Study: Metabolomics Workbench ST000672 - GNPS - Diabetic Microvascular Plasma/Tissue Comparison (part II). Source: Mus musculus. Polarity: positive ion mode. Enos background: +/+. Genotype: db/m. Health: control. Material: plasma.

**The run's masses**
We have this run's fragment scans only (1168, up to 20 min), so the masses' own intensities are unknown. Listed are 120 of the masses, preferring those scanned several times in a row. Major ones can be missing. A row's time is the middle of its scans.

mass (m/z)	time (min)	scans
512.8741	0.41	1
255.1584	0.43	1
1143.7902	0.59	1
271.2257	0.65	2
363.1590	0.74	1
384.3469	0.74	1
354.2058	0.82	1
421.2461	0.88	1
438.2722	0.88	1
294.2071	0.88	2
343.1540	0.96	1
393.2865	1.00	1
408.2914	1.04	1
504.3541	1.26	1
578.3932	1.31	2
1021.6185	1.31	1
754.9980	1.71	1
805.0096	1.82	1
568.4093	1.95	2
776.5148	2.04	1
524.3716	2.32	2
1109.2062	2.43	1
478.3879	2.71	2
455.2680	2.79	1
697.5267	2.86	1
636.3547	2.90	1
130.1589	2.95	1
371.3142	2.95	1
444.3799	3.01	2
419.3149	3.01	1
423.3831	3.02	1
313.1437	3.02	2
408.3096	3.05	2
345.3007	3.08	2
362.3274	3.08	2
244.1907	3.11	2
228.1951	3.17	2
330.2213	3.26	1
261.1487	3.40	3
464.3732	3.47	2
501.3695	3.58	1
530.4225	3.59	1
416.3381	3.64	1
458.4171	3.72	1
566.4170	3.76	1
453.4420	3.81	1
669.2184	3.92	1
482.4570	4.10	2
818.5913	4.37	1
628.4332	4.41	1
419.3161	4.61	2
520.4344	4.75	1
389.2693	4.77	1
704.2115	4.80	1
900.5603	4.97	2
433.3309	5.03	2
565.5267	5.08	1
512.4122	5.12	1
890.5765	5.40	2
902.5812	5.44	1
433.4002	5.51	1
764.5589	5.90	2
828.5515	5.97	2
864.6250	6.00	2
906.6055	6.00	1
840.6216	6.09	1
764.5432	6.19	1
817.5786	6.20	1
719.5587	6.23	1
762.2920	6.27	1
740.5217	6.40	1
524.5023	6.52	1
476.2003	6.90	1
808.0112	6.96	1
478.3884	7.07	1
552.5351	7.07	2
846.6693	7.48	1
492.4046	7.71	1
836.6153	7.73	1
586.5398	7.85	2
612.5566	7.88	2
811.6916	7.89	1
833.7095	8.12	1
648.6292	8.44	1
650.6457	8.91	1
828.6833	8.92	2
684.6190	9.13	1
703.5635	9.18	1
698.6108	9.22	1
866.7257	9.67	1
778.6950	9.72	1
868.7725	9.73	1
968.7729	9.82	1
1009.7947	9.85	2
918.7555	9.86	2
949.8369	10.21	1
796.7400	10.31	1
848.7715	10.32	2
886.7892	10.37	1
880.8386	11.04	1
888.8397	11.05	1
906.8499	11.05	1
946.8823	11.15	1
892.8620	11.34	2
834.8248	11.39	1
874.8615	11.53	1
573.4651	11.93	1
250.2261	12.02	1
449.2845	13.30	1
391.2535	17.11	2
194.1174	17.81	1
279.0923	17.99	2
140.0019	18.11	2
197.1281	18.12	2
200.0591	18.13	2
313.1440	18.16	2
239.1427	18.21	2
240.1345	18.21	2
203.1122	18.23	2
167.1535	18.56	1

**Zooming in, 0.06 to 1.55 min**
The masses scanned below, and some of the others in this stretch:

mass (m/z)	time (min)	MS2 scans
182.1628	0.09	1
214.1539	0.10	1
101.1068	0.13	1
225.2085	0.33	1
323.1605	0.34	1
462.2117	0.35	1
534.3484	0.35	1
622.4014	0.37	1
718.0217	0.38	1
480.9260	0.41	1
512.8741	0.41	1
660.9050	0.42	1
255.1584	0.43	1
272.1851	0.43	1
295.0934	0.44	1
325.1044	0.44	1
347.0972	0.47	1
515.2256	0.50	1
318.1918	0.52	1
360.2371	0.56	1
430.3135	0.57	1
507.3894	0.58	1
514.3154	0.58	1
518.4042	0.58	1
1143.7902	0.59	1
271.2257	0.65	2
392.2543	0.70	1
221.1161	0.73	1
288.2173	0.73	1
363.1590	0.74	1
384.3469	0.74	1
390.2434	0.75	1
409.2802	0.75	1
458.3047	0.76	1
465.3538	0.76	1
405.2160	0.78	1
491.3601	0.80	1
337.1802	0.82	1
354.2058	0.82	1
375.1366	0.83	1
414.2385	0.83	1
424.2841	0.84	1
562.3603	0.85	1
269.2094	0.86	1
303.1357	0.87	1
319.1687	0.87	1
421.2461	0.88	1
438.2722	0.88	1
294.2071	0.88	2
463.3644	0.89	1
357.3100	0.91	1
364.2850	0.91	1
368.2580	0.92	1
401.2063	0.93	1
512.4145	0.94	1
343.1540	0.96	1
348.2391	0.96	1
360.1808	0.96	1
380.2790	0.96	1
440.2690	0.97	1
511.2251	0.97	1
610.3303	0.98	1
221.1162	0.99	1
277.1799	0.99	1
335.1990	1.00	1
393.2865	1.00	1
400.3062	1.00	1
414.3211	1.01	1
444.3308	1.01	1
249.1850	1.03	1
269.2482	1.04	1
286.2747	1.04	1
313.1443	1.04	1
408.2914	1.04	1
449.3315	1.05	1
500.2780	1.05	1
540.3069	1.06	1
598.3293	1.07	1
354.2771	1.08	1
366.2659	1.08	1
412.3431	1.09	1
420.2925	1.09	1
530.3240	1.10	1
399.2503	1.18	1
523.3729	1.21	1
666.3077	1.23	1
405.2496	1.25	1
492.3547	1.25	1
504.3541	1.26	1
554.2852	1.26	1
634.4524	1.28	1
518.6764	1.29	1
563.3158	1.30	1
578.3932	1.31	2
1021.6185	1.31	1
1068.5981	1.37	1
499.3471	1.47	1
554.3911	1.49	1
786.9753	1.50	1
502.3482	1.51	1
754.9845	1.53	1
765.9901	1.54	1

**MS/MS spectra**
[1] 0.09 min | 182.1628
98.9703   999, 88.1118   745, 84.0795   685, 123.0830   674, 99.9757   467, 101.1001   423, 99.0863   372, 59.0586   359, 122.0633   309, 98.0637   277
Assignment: Small ions: 88.1118 C5H14N+.

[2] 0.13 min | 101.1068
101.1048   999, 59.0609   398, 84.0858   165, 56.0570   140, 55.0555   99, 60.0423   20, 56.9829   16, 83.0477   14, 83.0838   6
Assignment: Mass differences fit C3H6 to 59.0609. Small ions: 59.0609 C2H7N2+.

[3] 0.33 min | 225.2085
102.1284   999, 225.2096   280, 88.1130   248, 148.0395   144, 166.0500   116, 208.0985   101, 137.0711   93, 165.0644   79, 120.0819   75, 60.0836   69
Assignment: Small ions: 102.1284 C6H16N+, 88.1130 C5H14N+.

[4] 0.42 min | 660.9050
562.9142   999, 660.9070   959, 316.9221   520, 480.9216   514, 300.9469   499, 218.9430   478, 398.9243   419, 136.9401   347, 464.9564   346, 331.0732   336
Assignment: Reads as inorganic or metal-containing ion. This scan alone may not settle the call.

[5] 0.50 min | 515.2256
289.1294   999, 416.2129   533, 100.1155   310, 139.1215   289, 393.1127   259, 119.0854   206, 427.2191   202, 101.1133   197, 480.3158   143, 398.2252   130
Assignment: Small ions: 119.0854 C9H11+.

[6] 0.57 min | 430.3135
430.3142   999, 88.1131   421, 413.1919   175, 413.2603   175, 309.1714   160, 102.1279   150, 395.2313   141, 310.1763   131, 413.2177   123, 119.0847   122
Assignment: Small ions: 102.1279 C6H16N+, 88.1131 C5H14N+.

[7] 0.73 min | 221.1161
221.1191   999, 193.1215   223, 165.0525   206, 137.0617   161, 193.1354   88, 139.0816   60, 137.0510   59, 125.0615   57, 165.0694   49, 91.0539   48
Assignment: Tentative composition C13H17O3+. This scan alone may not settle the call.

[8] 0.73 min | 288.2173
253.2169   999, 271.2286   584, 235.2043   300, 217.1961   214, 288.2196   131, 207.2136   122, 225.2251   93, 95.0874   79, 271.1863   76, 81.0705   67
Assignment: Small ions: 81.0705 C6H9+.

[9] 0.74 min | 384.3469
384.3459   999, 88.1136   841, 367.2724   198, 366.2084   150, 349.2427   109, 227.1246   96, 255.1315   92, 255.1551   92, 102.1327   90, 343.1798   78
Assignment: Tentative composition C23H46NO3+.

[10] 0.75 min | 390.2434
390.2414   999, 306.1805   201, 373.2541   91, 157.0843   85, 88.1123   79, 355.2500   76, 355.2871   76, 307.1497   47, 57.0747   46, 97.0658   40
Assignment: Small ions: 97.0658 C6H9O+, 88.1123 C5H14N+.

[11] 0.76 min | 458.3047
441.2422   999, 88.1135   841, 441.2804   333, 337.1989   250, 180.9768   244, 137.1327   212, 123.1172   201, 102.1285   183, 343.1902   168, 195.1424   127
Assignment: Mass differences fit NH3 to 441.2804. Small ions: 137.1327 C10H17+, 123.1172 C9H15+, 102.1285 C6H16N+.

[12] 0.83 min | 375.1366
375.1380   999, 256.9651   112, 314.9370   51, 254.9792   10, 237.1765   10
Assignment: Ion formula C22H24KO3+; adduct and structure open. Another ion of the same compound would help confirm this.

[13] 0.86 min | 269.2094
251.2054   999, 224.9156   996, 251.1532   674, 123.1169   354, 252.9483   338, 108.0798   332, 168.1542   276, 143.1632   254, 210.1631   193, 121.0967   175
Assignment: Small ions: 123.1169 C9H15+.

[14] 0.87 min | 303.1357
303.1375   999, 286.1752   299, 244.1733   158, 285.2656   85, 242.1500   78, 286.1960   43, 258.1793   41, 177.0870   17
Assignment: Ion formula C19H20NaO2+; adduct and structure open. Another ion of the same compound would help confirm this.

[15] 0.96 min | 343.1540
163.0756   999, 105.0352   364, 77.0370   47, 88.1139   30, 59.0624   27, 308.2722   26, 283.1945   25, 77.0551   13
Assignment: Tentatively Di(propylene glycol) dibenzoate, CC(COCC(C)OC(=O)c1ccccc1)OC(=O)c1ccccc1 (C20H22O5, [M+H]+). This scan alone may not settle the call.
Peaks:
- 163.0756 C10H11O2+ loss of C10H12O3
Possible structures for C20H22O5 [M+H]+ (probability):
- Di(propylene glycol) dibenzoate, CC(COCC(C)OC(=O)c1ccccc1)OC(=O)c1ccccc1 (56%)
- 3-(3-benzoyloxypropoxy)propyl benzoate, O=C(OCCCOCCCOC(=O)c1ccccc1)c1ccccc1 (8%)
- 2-(2-benzoyloxypropoxy)propyl benzoate, CC(COC(=O)c1ccccc1)OCC(C)OC(=O)c1ccccc1 (7%)
- something else (29%)

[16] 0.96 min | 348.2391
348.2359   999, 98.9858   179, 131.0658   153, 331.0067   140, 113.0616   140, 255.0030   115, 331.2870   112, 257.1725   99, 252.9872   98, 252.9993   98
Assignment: Unassigned.

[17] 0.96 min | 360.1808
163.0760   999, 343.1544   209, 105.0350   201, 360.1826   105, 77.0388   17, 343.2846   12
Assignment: Comes out with scan 15, and together they fit one molecule, C20H22O5, as [M+H]+ there and [M+NH4]+ here. Tentatively Di(propylene glycol) dibenzoate, CC(COCC(C)OC(=O)c1ccccc1)OC(=O)c1ccccc1 or a related isomer (C20H22O5, [M+NH4]+).
Peaks:
- 163.0760 C10H11O2+ loss of C10H15NO3
- 343.1544 C20H23O5+ loss of NH3
- 360.1826 C20H26NO5+ precursor
Possible structures for C20H22O5 [M+NH4]+ (probability):
- Di(propylene glycol) dibenzoate, CC(COCC(C)OC(=O)c1ccccc1)OC(=O)c1ccccc1 (40%)
- 3-(3-benzoyloxypropoxy)propyl benzoate, O=C(OCCCOCCCOC(=O)c1ccccc1)c1ccccc1 (8%)
- 2-(2-benzoyloxypropoxy)propyl benzoate, CC(COC(=O)c1ccccc1)OCC(C)OC(=O)c1ccccc1 (4%)
- 2-(1-benzoyloxypropan-2-yloxy)propyl benzoate, CC(COC(=O)c1ccccc1)OC(C)COC(=O)c1ccccc1 (3%)
- something else (45%)

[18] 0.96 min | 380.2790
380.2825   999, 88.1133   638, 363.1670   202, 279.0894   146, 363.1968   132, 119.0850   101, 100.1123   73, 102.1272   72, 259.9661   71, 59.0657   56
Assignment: Tentative composition C22H38NO4+. This scan alone may not settle the call.
Peaks:
- 88.1133 C5H14N+
- 100.1123 C6H14N+
- 102.1272 C6H16N+
- 119.0850 C9H11+
- 380.2825 C22H38NO4+ precursor

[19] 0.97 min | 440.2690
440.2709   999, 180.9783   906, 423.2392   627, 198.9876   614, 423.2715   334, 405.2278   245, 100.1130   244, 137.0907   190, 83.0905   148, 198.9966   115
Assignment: Tentative composition C20H42NO7S+.

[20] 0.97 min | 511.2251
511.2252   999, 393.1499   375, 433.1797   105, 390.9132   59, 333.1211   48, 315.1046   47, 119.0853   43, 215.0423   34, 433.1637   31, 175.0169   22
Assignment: Mass differences fit C6H6 to 433.1797. Small ions: 119.0853 C9H11+.

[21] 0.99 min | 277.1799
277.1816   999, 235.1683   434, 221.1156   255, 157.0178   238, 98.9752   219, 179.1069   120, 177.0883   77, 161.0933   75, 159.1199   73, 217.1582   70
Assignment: Mass differences fit C2H2O to 235.1683, C2H4O2 to 217.1582.

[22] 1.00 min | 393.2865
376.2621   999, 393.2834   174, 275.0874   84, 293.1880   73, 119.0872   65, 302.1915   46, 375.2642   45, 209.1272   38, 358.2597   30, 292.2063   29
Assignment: Tentatively CC(C)(C)C(=O)Nc1cc(NC(=O)C(C)(C)C)cc(NC(=O)C(C)(C)C)c1 (C21H33N3O3, [M+NH4]+). Class: Benzene and substituted derivatives. This scan alone may not settle the call.
Peaks:
- 293.1880 C16H25N2O3+ loss of C5H12N2
- 376.2621 C21H34N3O3+ loss of NH3
- 393.2834 C21H37N4O3+ precursor
Possible structures for C21H33N3O3 [M+NH4]+ (probability):
- CC(C)(C)C(=O)Nc1cc(NC(=O)C(C)(C)C)cc(NC(=O)C(C)(C)C)c1 (61%)
- N-[3,5-bis(2-methylbutanoylamino)phenyl]-2-methylbutanamide, CCC(C)C(=O)Nc1cc(NC(=O)C(C)CC)cc(NC(=O)C(C)CC)c1 (4%)
- something else (35%)

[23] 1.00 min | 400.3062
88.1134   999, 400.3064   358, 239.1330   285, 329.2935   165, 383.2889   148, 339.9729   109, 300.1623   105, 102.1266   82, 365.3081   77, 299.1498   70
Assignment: Tentative composition C22H42NO5+. This scan alone may not settle the call.

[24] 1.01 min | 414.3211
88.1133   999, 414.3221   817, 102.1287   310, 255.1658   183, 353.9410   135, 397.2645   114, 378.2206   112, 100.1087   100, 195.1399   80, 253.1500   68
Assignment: Small ions: 102.1287 C6H16N+, 88.1133 C5H14N+. Candidate ion formulas, none certain: C23H44NO5+, score 0.24.

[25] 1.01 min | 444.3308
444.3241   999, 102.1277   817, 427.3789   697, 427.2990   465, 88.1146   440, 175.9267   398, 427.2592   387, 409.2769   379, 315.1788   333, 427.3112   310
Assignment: Small ions: 102.1277 C6H16N+.

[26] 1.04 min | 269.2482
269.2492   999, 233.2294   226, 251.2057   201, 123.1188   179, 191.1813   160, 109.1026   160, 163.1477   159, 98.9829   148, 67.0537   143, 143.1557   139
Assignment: Tentative composition C17H33O2+. This scan alone may not settle the call.

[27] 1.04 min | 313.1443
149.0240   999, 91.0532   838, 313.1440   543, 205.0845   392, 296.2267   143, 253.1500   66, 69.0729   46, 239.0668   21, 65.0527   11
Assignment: Ion formula C19H21O4+; adduct and structure open. This scan alone may not settle the call.

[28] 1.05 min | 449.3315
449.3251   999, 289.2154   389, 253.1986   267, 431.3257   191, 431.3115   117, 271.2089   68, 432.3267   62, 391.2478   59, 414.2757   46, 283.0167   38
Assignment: No confident match or formula.

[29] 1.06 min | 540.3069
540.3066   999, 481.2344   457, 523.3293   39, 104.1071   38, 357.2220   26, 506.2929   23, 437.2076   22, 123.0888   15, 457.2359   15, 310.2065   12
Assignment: C26H48NNaO7P+; most likely C26H48NO7P as [M+Na]+. No structure assigned. Class: Glycerophospholipids.
Peaks:
- 104.1071 C5H14NO+
- 437.2076 C21H35NaO6P+ loss of C5H13NO
- 481.2344 C23H39NaO7P+ loss of C3H9N
- 540.3066 C26H48NNaO7P+ precursor

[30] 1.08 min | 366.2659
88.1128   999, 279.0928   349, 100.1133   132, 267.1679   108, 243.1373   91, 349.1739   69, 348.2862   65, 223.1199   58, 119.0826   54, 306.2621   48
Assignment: Tentative composition C21H36NO4+. This scan alone may not settle the call.
Peaks:
- 88.1128 C5H14N+
- 100.1133 C6H14N+

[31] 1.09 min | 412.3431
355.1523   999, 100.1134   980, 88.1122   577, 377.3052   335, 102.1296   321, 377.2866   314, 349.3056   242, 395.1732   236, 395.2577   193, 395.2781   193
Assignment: Tentative composition C24H46NO4+.

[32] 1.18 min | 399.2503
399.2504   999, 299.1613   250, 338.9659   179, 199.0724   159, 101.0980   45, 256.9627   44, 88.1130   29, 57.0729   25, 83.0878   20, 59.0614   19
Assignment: [M+H]+ of C18H39O7P; probably Tri(butoxyethyl)phosphate, CCCCOCCOP(=O)(OCCOCCCC)OCCOCCCC or a near isomer.
Peaks:
- 199.0724 C6H16O5P+
- 299.1613 C12H28O6P+ loss of C6H12O
- 399.2504 C18H40O7P+ precursor
Possible structures for C18H39O7P [M+H]+ (probability):
- Tri(butoxyethyl)phosphate, CCCCOCCOP(=O)(OCCOCCCC)OCCOCCCC (39%)
- something else (61%)

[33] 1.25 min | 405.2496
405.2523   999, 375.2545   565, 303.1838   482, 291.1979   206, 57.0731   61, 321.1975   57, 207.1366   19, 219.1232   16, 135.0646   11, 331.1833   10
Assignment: Candidate ion formulas, none certain: C21H33N4O4+, score 0.09.

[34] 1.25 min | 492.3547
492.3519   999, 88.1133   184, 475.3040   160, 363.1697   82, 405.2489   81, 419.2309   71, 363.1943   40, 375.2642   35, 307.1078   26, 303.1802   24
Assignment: Small ions: 88.1133 C5H14N+.

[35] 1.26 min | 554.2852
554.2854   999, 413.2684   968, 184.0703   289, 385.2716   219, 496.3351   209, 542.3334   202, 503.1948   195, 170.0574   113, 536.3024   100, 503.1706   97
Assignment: Mass differences fit C2H8NO4P to 413.2684.

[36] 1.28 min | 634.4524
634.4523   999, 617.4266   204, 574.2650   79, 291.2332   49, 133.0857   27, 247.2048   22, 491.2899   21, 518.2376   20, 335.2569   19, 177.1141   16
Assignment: Tentatively Nonoxynol-9, CCCCCCCCCc1ccc(OCCOCCOCCOCCOCCOCCOCCOCCOCCO)cc1 (C33H60O10, [M+NH4]+). Class: Phenol ethers.
Peaks:
- 133.0857 C6H13O3+
- 247.2048 C17H27O+
- 291.2332 C19H31O2+
- 335.2569 C21H35O3+
- 617.4266 C33H61O10+ loss of NH3
- 634.4523 C33H64NO10+ precursor
Possible structures for C33H60O10 [M+NH4]+ (probability):
- Nonoxynol-9, CCCCCCCCCc1ccc(OCCOCCOCCOCCOCCOCCOCCOCCOCCO)cc1 (62%)
- CCC(C)CCC(CC)c1ccc(OCCOCCOCCOCCOCCOCCOCCOCCOCCO)cc1 (7%)
- CCC(C)CC(C)(CC)c1ccc(OCCOCCOCCOCCOCCOCCOCCOCCOCCO)cc1 (6%)
- CCCCCCC(C)(C)c1ccc(OCCOCCOCCOCCOCCOCCOCCOCCOCCO)cc1 (4%)
- something else (21%)

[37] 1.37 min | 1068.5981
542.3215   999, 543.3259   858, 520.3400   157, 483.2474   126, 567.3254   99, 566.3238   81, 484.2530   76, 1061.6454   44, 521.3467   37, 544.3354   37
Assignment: Tentative composition C54H92N3O14P2+. Another ion of the same compound would help confirm this.

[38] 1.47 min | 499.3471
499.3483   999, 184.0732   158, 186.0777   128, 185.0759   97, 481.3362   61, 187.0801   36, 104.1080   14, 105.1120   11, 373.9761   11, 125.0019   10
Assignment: Mass differences fit H2O to 481.3362. Small ions: 104.1080 C5H14NO+.

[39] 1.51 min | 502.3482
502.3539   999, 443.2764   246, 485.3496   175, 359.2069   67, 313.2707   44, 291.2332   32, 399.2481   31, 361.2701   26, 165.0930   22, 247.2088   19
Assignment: Mass differences fit C3H9N to 443.2764.

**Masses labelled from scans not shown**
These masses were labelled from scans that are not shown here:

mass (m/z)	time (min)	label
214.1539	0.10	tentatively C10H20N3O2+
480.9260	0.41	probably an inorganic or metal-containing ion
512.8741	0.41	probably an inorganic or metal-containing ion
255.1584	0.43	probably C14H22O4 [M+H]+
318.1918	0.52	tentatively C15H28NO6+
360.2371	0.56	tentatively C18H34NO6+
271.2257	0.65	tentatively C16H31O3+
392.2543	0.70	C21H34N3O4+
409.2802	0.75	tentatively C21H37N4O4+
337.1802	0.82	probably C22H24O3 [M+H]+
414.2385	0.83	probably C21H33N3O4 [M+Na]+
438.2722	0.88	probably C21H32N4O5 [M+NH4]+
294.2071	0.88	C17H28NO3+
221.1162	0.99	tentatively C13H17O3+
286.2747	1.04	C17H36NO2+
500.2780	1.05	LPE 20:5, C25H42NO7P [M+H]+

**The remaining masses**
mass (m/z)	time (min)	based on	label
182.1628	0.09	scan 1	unassigned
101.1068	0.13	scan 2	unassigned
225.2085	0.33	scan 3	unassigned
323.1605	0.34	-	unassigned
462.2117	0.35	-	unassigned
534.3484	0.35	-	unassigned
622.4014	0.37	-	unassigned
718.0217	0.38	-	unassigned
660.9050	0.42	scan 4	probably an inorganic or metal-containing ion
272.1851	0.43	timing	probably [M+NH4]+ of the molecule that gives 255.1584 (C14H22O4)
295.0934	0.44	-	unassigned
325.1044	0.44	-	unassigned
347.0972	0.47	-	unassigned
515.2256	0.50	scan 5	unassigned
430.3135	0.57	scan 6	unassigned
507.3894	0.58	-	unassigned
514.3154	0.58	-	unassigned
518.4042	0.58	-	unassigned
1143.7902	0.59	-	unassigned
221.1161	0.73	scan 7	tentatively C13H17O3+
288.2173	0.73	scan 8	unassigned
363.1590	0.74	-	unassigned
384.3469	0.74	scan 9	tentatively C23H46NO3+
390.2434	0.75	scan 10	unassigned
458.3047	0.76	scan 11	unassigned
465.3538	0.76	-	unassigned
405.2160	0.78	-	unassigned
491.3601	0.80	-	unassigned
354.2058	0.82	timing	probably [M+NH4]+ of the molecule that gives 337.1802 (C22H24O3)
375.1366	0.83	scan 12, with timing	probably [M+K]+ of the molecule that gives 337.1802 (C22H24O3)
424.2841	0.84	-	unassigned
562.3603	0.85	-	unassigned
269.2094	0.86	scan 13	unassigned
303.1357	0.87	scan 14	probably C19H20NaO2+
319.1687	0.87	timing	probably [M+H-H2O]+ of the molecule that gives 337.1802 (C22H24O3)
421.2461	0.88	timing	probably [M+H]+ of the molecule that gives 438.2722 (C21H32N4O5)
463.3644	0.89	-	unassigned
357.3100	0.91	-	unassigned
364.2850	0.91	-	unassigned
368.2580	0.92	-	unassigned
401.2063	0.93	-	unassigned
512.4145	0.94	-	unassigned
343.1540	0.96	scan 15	tentatively Di(propylene glycol) dibenzoate, C20H22O5 [M+H]+, usually a lab contaminant
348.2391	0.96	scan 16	unassigned
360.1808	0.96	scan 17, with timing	probably [M+NH4]+ of the molecule that gives 343.1540 (tentatively Di(propylene glycol) dibenzoate), usually a lab contaminant
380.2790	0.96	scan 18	tentatively C22H38NO4+
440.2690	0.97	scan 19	tentatively C20H42NO7S+
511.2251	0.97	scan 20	unassigned
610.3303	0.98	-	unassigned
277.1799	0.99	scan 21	unassigned
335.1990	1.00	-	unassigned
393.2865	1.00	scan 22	tentatively CC(C)(C)C(=O)Nc1cc(NC(=O)C(C)(C)C)cc(NC(=O)C(C)(C)C)c1, C21H33N3O3 [M+NH4]+, usually a lab contaminant
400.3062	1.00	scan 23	tentatively C22H42NO5+
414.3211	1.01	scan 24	unassigned
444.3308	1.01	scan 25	unassigned
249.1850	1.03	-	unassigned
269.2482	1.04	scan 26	tentatively C17H33O2+
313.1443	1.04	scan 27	probably C19H21O4+
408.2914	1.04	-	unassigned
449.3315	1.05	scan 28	unassigned
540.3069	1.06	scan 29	probably C26H48NO7P [M+Na]+
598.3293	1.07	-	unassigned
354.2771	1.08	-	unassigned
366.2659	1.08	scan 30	tentatively C21H36NO4+
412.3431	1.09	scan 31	tentatively C24H46NO4+
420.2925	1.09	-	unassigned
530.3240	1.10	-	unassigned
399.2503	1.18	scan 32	likely Tri(butoxyethyl)phosphate or an isomer, C18H39O7P [M+H]+, usually a lab contaminant
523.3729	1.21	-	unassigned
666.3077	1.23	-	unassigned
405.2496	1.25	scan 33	unassigned
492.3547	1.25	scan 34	unassigned
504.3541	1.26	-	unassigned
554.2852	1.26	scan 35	unassigned
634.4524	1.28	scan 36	tentatively Nonoxynol-9, C33H60O10 [M+NH4]+, usually a lab contaminant
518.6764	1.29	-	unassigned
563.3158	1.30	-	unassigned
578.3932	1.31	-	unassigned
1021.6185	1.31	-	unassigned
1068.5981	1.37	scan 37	tentatively C54H92N3O14P2+
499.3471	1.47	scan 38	unassigned
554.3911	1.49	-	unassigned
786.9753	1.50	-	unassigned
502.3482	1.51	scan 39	unassigned
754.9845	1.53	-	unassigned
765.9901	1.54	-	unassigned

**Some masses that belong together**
- At 0.43 min, 2 masses probably come from one molecule, C14H22O4: 255.1584 [M+H]+ and 272.1851 [M+NH4]+.
- At 0.82 min, 4 masses probably come from one molecule, C22H24O3: 337.1802 [M+H]+, 354.2058 [M+NH4]+, 375.1366 [M+K]+ and 319.1687 [M+H-H2O]+.
- At 0.88 min, 2 masses probably come from one molecule, C21H32N4O5: 438.2722 [M+NH4]+ and 421.2461 [M+H]+.
- At 0.96 min, 2 masses probably come from one molecule, tentatively Di(propylene glycol) dibenzoate (C20H22O5), usually a lab contaminant: 343.1540 [M+H]+ and 360.1808 [M+NH4]+.